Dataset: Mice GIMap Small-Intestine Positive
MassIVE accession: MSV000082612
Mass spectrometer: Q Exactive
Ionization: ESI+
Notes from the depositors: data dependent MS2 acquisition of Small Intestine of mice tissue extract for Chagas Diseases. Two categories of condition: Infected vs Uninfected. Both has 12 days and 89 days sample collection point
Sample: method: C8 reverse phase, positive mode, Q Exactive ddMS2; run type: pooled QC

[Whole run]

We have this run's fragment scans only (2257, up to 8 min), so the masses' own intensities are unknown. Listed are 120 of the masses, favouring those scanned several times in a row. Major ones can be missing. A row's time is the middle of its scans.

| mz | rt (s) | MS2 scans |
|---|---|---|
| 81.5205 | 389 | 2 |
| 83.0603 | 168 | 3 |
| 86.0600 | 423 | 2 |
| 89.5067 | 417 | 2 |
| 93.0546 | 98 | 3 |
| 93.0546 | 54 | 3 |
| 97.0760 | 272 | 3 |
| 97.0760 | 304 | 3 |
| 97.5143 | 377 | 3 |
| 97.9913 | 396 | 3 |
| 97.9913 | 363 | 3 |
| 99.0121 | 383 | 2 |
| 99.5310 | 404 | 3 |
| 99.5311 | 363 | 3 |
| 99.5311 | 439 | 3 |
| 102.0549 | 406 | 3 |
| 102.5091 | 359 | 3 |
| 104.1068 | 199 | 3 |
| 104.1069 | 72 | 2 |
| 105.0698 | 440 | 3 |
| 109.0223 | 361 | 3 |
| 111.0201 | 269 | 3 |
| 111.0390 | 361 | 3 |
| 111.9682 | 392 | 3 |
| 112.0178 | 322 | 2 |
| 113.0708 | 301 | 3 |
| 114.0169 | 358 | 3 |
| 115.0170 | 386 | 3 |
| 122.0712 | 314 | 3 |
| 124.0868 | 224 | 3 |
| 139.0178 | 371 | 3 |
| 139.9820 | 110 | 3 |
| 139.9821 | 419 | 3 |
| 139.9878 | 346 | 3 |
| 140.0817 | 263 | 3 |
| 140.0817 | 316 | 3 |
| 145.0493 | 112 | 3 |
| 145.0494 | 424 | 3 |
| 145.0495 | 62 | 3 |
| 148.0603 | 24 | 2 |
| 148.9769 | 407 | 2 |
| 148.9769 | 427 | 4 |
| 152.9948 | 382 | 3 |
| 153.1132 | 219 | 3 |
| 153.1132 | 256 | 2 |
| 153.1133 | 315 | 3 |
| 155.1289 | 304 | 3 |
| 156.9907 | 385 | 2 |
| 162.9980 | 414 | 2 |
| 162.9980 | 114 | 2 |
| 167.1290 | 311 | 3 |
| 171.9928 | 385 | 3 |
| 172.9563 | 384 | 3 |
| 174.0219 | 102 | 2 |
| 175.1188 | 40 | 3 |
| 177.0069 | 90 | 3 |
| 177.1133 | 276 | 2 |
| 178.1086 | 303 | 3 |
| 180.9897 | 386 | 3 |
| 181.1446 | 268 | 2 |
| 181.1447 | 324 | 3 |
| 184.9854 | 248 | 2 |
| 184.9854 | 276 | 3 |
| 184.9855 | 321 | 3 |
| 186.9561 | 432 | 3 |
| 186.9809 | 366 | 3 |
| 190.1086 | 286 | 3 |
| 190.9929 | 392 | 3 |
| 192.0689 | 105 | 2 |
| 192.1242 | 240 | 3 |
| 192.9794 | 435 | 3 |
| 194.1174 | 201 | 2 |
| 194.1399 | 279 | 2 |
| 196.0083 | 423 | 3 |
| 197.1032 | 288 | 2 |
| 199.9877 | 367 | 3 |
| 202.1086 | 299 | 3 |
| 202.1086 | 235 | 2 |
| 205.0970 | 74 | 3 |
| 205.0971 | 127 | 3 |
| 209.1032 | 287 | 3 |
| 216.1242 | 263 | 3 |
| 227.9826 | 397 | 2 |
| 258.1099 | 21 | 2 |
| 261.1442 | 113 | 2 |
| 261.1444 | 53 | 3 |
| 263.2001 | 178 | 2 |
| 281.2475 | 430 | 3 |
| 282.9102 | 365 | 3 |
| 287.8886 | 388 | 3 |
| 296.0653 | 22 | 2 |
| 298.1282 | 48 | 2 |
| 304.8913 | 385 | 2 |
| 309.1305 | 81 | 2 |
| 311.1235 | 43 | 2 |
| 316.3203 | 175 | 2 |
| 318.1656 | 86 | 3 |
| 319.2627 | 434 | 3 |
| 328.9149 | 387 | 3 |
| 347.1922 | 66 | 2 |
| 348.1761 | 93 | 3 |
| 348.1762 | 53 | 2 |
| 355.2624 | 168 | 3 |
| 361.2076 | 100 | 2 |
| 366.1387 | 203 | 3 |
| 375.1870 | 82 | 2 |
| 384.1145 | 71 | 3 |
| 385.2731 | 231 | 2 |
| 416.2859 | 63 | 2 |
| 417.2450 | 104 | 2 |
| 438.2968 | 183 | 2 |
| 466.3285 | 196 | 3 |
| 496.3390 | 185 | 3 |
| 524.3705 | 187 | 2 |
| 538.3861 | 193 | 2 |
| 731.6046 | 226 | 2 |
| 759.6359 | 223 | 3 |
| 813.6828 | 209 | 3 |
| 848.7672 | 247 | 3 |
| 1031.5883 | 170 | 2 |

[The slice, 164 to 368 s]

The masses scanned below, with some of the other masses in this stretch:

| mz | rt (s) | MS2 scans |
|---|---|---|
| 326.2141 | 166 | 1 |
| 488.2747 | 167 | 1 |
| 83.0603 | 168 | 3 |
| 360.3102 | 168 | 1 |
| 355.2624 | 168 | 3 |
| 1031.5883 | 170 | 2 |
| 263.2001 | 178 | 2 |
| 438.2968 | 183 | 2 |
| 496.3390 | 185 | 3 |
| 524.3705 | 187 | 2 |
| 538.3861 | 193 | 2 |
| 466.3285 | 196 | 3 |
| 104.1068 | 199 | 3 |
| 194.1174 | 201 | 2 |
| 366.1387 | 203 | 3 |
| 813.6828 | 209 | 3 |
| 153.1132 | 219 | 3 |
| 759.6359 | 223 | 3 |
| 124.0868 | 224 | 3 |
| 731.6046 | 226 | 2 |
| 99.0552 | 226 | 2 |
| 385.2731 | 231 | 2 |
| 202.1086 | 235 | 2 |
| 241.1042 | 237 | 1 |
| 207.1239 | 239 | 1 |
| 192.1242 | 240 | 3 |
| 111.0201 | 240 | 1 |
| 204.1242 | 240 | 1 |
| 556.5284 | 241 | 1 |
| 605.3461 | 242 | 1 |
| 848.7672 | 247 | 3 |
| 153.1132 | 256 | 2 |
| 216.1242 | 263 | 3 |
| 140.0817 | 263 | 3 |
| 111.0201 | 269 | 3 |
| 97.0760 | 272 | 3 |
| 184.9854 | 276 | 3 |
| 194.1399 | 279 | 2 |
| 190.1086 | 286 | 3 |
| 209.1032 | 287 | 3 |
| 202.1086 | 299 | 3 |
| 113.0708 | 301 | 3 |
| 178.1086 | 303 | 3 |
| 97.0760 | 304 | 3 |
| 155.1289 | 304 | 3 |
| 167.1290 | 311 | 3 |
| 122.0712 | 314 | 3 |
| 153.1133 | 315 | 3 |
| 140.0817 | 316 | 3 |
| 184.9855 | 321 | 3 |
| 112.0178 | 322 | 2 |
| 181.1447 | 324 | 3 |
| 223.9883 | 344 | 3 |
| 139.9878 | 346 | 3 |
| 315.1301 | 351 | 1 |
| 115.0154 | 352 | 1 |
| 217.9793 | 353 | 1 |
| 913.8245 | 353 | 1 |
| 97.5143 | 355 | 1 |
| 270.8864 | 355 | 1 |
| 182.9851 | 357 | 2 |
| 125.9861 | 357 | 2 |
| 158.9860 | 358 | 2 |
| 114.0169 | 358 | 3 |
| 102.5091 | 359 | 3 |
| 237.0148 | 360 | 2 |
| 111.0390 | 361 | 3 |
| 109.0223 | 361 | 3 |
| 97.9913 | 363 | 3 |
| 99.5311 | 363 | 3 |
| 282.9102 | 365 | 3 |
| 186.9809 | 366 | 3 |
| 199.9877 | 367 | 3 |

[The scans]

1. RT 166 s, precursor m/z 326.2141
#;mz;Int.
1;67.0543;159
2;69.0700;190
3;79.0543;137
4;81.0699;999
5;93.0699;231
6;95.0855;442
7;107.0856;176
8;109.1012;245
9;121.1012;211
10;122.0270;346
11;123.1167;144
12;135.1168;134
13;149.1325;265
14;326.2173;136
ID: [M+H]+ of C18H31NO2S, probably S-farnesylcysteine, CC(C)=CCCC(C)=CCCC(C)=CCSCC(N)C(=O)O. (p = 0.70). Class: Prenol lipids.
Annotated peaks: 67.0543 C5H7+; 69.0700 C5H9+; 79.0543 C6H7+; 81.0699 C6H9+; 93.0699 C7H9+; 95.0855 C7H11+; 107.0856 C8H11+; 109.1012 C8H13+; 121.1012 C9H13+; 122.0270 C3H8NO2S+; 123.1167 C9H15+; 135.1168 C10H15+; 149.1325 C11H17+; 326.2173 precursor
Ranked candidates for C18H31NO2S [M+H]+: S-farnesylcysteine, CC(C)=CCCC(C)=CCCC(C)=CCSCC(N)C(=O)O, p=70%; CC(C)=CCCC(C)=CCCC(C)=CCNC(CS)C(=O)O, p=8%; none of these, p=22%

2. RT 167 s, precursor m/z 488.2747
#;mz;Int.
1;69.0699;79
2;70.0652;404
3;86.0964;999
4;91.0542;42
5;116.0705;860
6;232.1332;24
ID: Tentative composition C26H38N3O6+. (p = 0.88). Class: Carboxylic acids and derivatives.
Annotated peaks: 69.0699 C5H9+; 70.0652 C4H8N+; 86.0964 C5H12N+; 91.0542 C7H7+; 116.0705 C5H10NO2+

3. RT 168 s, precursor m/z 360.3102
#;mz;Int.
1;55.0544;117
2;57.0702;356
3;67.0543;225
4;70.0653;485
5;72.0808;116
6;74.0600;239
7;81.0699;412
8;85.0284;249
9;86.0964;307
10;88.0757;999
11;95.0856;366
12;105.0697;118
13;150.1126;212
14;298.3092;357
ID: Composition C20H42NO4+; not identified further. This scan alone may not settle the call. (p = 0.91).
Annotated peaks: 55.0544 C4H7+; 57.0702 C4H9+; 67.0543 C5H7+; 81.0699 C6H9+; 85.0284 C4H5O2+; 95.0856 C7H11+; 105.0697 C8H9+; 150.1126 C6H16NO3+; 298.3092 C19H40NO+

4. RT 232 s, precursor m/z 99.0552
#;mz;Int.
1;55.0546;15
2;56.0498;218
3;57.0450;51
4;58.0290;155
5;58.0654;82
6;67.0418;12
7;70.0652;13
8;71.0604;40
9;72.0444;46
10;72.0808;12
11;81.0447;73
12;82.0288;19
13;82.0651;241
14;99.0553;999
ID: Composition C4H7N2O+; not identified further. (p = 1.00).
Annotated peaks: 56.0498 C3H6N+; 57.0450 C2H5N2+; 58.0290 C2H4NO+; 71.0604 C3H7N2+; 72.0444 C3H6NO+; 81.0447 C4H5N2+; 82.0288 C4H4NO+; 99.0553 precursor

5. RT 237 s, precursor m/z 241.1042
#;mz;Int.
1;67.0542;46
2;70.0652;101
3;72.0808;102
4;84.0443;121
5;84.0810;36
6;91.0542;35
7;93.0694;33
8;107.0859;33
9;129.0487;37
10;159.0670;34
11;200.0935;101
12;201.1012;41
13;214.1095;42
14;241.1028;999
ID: By mass alone: 91.0542 C7H7+, 84.0810 C5H10N+, 84.0443 C4H6NO+, 72.0808 C4H10N+, 70.0652 C4H8N+, 67.0542 C5H7+.

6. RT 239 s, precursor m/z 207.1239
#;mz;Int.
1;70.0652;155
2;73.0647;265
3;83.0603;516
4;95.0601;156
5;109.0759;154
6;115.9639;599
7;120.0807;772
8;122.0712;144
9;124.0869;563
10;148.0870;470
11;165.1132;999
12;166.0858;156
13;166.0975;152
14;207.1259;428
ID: C10H15N4O+; most likely C10H14N4O as [M+H]+. No structure assigned. (p = 0.79).
Annotated peaks: 70.0652 C4H8N+; 73.0647 C4H9O+; 83.0603 C4H7N2+; 95.0601 C5H7N2+; 109.0759 C6H9N2+; 120.0807 C8H10N+; 122.0712 C6H8N3+; 124.0869 C6H10N3+; 148.0870 C8H10N3+; 165.1132 C8H13N4+; 166.0858 C7H10N4O+•; 166.0975 C8H12N3O+; 207.1259 precursor

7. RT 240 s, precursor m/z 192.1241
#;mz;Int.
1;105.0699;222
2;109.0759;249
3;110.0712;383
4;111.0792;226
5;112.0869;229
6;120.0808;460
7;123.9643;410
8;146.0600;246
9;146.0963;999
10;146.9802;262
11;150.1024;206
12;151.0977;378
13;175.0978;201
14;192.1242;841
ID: Tentative composition C9H14N5+. (p = 0.78).
Annotated peaks: 109.0759 C6H9N2+; 110.0712 C5H8N3+; 112.0869 C5H10N3+; 150.1024 C8H12N3+; 151.0977 C7H11N4+; 175.0978 C9H11N4+; 192.1242 precursor

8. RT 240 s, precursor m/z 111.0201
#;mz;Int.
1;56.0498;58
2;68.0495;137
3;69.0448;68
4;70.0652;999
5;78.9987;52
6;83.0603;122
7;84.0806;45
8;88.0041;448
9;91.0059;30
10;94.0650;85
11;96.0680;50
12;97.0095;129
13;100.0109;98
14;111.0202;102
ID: No confident match or formula.

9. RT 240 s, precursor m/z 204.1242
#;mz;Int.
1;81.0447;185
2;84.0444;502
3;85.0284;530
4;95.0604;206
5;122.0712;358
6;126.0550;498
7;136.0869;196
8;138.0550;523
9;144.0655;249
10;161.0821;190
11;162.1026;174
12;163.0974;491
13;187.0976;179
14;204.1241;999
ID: Tentative composition C10H14N5+. This scan alone may not settle the call. (p = 0.77).
Annotated peaks: 81.0447 C4H5N2+; 95.0604 C5H7N2+; 122.0712 C6H8N3+; 136.0869 C7H10N3+; 161.0821 C8H9N4+; 162.1026 C9H12N3+; 163.0974 C8H11N4+; 187.0976 C10H11N4+; 204.1241 precursor

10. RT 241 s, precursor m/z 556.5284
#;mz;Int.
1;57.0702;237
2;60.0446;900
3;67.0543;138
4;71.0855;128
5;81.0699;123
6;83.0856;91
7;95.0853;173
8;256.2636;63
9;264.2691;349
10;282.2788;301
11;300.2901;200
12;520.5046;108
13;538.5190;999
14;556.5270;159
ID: Tentatively the lipid Cer 34:0;O3 (C34H69NO4, [M+H]+). (p = 0.69).
Annotated peaks: 57.0702 C4H9+; 60.0446 C2H6NO+; 67.0543 C5H7+; 71.0855 C5H11+; 81.0699 C6H9+; 83.0856 C6H11+; 95.0853 C7H11+; 256.2636 C16H34NO+; 264.2691 C18H34N+; 282.2788 C18H36NO+; 300.2901 C18H38NO2+; 538.5190 C34H68NO3+; 556.5270 precursor

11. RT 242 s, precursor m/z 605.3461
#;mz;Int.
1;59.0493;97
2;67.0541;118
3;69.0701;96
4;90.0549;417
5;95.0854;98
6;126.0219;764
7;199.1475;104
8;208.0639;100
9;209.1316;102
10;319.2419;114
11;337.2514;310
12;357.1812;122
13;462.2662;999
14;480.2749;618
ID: By mass alone: 95.0854 C7H11+, 90.0549 C3H8NO2+, 69.0701 C5H9+, 67.0541 C5H7+, 59.0493 C3H7O+.

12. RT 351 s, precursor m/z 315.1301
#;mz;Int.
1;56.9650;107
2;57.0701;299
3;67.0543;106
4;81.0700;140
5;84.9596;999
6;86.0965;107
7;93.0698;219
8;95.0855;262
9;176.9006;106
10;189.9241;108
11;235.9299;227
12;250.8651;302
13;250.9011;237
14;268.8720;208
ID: By mass alone: 95.0855 C7H11+, 93.0698 C7H9+, 86.0965 C5H12N+, 81.0700 C6H9+, 67.0543 C5H7+, 57.0701 C4H9+.

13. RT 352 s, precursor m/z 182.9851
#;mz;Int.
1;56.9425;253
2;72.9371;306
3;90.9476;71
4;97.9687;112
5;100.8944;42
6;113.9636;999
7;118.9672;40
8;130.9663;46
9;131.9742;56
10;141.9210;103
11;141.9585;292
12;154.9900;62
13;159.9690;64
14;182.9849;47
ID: Likely inorganic or metal-containing ion. (p = 0.80)

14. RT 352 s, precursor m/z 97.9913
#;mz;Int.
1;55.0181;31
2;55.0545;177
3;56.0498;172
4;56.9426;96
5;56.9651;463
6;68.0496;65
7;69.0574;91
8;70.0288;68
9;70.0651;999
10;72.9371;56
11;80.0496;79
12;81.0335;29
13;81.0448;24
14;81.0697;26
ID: Unassigned.

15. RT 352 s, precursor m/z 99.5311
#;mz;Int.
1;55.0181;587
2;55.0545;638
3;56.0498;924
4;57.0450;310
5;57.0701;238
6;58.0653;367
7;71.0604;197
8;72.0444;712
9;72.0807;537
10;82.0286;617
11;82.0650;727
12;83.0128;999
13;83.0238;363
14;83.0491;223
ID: No annotation.

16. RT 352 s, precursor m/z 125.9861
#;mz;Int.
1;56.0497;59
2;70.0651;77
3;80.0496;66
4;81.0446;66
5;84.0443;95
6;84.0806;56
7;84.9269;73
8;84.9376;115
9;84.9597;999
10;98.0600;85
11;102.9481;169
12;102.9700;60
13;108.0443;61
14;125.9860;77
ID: Unassigned.

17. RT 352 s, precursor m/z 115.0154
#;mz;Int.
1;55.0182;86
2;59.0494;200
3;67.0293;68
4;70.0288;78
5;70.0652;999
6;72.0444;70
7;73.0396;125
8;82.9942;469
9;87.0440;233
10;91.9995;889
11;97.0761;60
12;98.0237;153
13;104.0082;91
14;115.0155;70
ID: By mass alone: 67.0293 C3H3N2+.

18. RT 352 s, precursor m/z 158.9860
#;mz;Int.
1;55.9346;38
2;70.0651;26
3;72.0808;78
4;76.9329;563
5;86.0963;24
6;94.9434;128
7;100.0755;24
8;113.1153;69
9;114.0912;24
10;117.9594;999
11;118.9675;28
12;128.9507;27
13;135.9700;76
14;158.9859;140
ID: Likely chromium adduct ion: CrC3H6N3Na+. (p = 0.72)

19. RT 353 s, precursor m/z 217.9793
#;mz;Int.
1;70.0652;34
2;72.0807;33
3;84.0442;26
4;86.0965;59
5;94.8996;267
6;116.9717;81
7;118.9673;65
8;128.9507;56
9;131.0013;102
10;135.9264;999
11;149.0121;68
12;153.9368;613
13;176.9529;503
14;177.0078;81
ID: Likely inorganic or metal-containing ion. (p = 0.80)

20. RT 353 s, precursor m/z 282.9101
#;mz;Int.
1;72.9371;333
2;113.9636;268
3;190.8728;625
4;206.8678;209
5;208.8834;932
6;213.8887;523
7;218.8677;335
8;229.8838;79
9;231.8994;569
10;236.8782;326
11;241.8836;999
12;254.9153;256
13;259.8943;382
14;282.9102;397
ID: Likely inorganic or metal-containing ion. (p = 0.80)

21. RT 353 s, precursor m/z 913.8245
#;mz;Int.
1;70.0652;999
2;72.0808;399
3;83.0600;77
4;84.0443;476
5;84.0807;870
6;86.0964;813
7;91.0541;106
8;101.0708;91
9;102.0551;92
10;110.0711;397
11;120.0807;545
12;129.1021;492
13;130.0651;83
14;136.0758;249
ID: By mass alone: 136.0758 C8H10NO+, 130.0651 C9H8N+, 129.1021 C6H13N2O+, 120.0807 C8H10N+, 110.0711 C5H8N3+, 102.0551 C4H8NO2+, 101.0708 C4H9N2O+, 91.0541 C7H7+, 86.0964 C5H12N+, 84.0807 C5H10N+, 84.0443 C4H6NO+, 83.0600 C4H7N2+, 72.0808 C4H10N+, 70.0652 C4H8N+.

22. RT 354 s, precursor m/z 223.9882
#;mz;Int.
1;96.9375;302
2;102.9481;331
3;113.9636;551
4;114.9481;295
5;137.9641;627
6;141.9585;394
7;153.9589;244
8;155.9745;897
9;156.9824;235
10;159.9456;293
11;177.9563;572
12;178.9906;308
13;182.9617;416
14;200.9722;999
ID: Likely inorganic or metal-containing ion. (p = 0.80)

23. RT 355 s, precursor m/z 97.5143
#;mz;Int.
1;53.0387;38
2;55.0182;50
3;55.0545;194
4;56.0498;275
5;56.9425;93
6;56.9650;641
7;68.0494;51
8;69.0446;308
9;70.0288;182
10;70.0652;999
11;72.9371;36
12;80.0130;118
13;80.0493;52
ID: Unassigned.

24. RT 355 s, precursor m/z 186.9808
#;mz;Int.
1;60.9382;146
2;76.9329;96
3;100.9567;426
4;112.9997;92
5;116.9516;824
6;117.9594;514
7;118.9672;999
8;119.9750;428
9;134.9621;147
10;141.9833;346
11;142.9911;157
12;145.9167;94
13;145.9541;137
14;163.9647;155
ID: Likely inorganic or metal-containing ion. (p = 0.80)

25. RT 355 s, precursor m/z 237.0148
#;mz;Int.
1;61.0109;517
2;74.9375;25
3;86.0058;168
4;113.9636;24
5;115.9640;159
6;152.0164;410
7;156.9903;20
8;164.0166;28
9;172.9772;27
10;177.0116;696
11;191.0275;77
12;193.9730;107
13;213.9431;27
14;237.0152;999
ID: [M+H]+ of C10H8N2OS2; best candidate, uncertain: 2-(4,5-dihydro-1,3-thiazol-2-yl)-1,3-benzothiazol-6-ol, Oc1ccc2nc(C3=NCCS3)sc2c1. (p = 0.52). Class: Benzothiazoles.
Annotated peaks: 61.0109 C2H5S+; 86.0058 C3H4NS+; 152.0164 C7H6NOS+; 177.0116 C8H5N2OS+; 191.0275 C9H7N2OS+; 237.0152 precursor
Ranked candidates for C10H8N2OS2 [M+H]+: 2-(4,5-dihydro-1,3-thiazol-2-yl)-1,3-benzothiazol-6-ol, Oc1ccc2nc(C3=NCCS3)sc2c1, p=52%; none of these, p=48%

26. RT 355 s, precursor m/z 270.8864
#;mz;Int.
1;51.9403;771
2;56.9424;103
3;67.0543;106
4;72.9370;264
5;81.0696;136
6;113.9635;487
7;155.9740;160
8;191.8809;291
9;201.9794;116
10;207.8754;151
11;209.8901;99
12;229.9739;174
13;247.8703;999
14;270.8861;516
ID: Likely inorganic or metal-containing ion. (p = 0.80)

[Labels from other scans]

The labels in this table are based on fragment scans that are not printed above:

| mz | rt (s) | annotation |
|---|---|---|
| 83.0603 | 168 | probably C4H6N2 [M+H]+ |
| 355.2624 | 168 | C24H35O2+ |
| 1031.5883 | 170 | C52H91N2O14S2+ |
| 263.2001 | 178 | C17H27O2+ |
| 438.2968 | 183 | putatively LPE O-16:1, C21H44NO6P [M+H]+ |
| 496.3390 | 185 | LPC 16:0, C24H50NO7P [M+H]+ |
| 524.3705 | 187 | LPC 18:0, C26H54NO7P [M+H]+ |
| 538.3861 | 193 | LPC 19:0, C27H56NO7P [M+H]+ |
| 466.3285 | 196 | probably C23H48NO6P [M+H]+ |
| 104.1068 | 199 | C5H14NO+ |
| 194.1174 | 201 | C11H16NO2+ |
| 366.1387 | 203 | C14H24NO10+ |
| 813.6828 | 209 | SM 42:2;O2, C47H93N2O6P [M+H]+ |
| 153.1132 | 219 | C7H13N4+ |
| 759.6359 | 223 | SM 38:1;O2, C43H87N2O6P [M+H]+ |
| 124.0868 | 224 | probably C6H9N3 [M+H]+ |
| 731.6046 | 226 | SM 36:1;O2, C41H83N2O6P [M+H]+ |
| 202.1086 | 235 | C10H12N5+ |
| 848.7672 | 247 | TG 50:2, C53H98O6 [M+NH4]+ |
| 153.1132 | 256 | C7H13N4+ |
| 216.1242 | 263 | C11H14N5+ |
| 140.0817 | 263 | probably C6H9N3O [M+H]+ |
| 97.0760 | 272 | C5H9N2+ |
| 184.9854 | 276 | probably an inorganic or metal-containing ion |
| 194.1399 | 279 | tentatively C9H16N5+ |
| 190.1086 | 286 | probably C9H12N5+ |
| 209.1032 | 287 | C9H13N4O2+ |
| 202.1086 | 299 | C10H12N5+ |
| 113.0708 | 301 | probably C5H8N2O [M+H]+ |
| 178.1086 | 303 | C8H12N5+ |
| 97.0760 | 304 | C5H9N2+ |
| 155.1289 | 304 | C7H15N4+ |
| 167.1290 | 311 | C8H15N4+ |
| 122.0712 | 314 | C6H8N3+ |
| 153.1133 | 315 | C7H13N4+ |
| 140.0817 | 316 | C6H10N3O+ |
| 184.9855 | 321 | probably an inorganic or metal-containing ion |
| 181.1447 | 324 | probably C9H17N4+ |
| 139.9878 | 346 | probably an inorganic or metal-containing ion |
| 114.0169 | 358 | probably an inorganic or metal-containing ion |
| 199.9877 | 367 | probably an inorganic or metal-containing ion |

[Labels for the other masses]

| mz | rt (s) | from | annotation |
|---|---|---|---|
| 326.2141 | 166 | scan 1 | likely S-farnesylcysteine, C18H31NO2S [M+H]+ |
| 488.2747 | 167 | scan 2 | tentatively C26H38N3O6+ |
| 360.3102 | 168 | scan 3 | probably C20H42NO4+ |
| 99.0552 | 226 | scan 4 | C4H7N2O+ |
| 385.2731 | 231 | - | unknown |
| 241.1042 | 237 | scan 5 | unknown |
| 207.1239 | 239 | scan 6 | probably C10H14N4O [M+H]+ |
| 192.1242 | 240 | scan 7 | tentatively C9H14N5+ |
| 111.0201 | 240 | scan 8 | unknown |
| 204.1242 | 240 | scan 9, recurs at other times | tentatively C10H14N5+ (perhaps background, or a peak's tail) |
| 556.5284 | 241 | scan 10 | tentatively Cer 34:0;O3, C34H69NO4 [M+H]+ |
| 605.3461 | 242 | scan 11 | unknown |
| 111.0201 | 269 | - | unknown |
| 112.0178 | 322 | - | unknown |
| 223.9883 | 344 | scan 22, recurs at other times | probably an inorganic or metal-containing ion (perhaps background, or a peak's tail) |
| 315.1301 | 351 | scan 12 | unknown |
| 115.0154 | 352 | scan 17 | unknown |
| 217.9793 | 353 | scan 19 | probably an inorganic or metal-containing ion |
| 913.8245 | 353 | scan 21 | unknown |
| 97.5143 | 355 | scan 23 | unknown |
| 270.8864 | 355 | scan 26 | probably an inorganic or metal-containing ion |
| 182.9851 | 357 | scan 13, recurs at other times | probably an inorganic or metal-containing ion (perhaps background, or a peak's tail) |
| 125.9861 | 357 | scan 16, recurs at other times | unknown (perhaps background, or a peak's tail) |
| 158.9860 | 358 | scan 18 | probably a chromium adduct ion |
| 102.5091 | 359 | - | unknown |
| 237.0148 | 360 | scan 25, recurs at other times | tentatively 2-(4,5-dihydro-1,3-thiazol-2-yl)-1,3-benzothiazol-6-ol, C10H8N2OS2 [M+H]+ (perhaps background, or a peak's tail) |
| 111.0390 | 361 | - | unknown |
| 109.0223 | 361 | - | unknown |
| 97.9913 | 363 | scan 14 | unknown |
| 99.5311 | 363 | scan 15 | unknown |
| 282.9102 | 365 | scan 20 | probably an inorganic or metal-containing ion |
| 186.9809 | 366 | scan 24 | probably an inorganic or metal-containing ion |